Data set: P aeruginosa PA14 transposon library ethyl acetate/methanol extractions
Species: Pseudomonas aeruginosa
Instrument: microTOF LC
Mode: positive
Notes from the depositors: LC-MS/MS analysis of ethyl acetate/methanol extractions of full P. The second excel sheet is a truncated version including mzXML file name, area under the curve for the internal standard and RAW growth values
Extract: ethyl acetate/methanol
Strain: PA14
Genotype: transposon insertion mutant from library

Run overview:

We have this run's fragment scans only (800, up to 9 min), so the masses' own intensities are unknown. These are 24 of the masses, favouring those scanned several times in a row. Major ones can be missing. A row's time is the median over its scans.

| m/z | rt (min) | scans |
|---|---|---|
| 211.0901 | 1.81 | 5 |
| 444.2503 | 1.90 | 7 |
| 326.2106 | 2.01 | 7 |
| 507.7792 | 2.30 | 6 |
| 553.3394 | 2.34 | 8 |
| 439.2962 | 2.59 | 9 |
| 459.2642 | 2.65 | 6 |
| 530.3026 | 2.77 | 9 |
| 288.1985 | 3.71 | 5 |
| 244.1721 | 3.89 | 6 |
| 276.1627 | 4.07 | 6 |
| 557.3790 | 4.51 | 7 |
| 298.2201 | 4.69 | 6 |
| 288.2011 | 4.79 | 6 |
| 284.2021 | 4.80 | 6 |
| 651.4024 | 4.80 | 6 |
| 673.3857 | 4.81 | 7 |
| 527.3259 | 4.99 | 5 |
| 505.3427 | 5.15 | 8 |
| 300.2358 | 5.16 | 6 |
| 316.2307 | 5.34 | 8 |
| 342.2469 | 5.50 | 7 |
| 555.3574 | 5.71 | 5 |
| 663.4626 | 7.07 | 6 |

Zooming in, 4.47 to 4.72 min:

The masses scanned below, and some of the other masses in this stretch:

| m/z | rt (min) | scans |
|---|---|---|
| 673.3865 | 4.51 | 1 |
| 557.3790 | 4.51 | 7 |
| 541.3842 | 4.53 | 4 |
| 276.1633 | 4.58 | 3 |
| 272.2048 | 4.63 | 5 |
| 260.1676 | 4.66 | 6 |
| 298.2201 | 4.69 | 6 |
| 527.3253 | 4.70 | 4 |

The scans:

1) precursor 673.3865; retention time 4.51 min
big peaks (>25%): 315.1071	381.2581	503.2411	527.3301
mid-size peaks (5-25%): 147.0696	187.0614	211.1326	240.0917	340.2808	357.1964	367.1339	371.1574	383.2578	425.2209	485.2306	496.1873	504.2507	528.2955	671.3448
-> Tentative composition C32H58NaO13+. This scan alone may not settle the call. Estimated probability 0.55.
Assigned peaks:
  187.0614: C8H11O5+
  371.1574: C14H27O11+
  381.2581: C20H38NaO5+
  485.2306: C22H38NaO10+
  503.2411: C22H40NaO11+
Chance of each structure for C32H58O13 [M+Na]+:
  Rha-Rha-C10-C10, CCCCCCCC(CC(=O)O)OC(=O)CC(CCCCCCC)OC1OC(C)C(O)C(O)C1OC1OC(C)C(O)C(O)C1O 30%
  CCCCCCCC(CC(=O)O)OC(=O)CC(CCCCCCC)OC1(OC2OC(C)C(O)C(O)C2O)COC(C)C(O)C1O 4%
  CCCCCCCC(CC(=O)O)OC(=O)CC(CCCCCCC)OC1OC(C)C(O)C(OC2OC(C)C(O)C(O)C2O)C1O 4%
  none of these 62%

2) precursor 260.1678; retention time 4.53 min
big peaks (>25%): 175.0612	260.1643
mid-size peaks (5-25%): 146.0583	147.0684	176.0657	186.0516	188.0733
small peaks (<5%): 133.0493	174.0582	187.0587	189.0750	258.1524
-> C16H22NO2+; most likely C16H21NO2 as [M+H]+. No structure assigned. Estimated probability 0.77.
Assigned peaks:
  146.0583: C9H8NO+
  260.1643: C16H22NO2+ precursor
Chance of each structure for C16H21NO2 [M+H]+:
  2-heptyl-3-hydroxy-4(1H)-Quinolone, CCCCCCCc1nc2ccccc2c(O)c1O 38%
  none of these 62%

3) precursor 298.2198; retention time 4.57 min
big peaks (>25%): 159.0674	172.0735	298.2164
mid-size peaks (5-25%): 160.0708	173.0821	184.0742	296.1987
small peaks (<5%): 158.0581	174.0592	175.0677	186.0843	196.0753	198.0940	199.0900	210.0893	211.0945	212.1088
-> Ion formula C20H28NO+; adduct and structure open. This scan alone may not settle the call.

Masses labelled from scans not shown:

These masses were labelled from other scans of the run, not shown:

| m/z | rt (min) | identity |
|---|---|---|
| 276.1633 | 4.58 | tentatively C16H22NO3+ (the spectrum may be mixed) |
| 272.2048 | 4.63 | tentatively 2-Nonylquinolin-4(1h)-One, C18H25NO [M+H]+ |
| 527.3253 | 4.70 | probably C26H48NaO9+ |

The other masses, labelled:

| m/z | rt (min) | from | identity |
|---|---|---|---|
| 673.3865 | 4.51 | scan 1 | tentatively C32H58NaO13+ |
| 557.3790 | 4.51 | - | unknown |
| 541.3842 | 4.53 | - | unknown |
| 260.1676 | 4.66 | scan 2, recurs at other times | probably C16H21NO2 [M+H]+ (perhaps background, or a peak's tail) |
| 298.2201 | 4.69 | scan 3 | probably C20H28NO+ |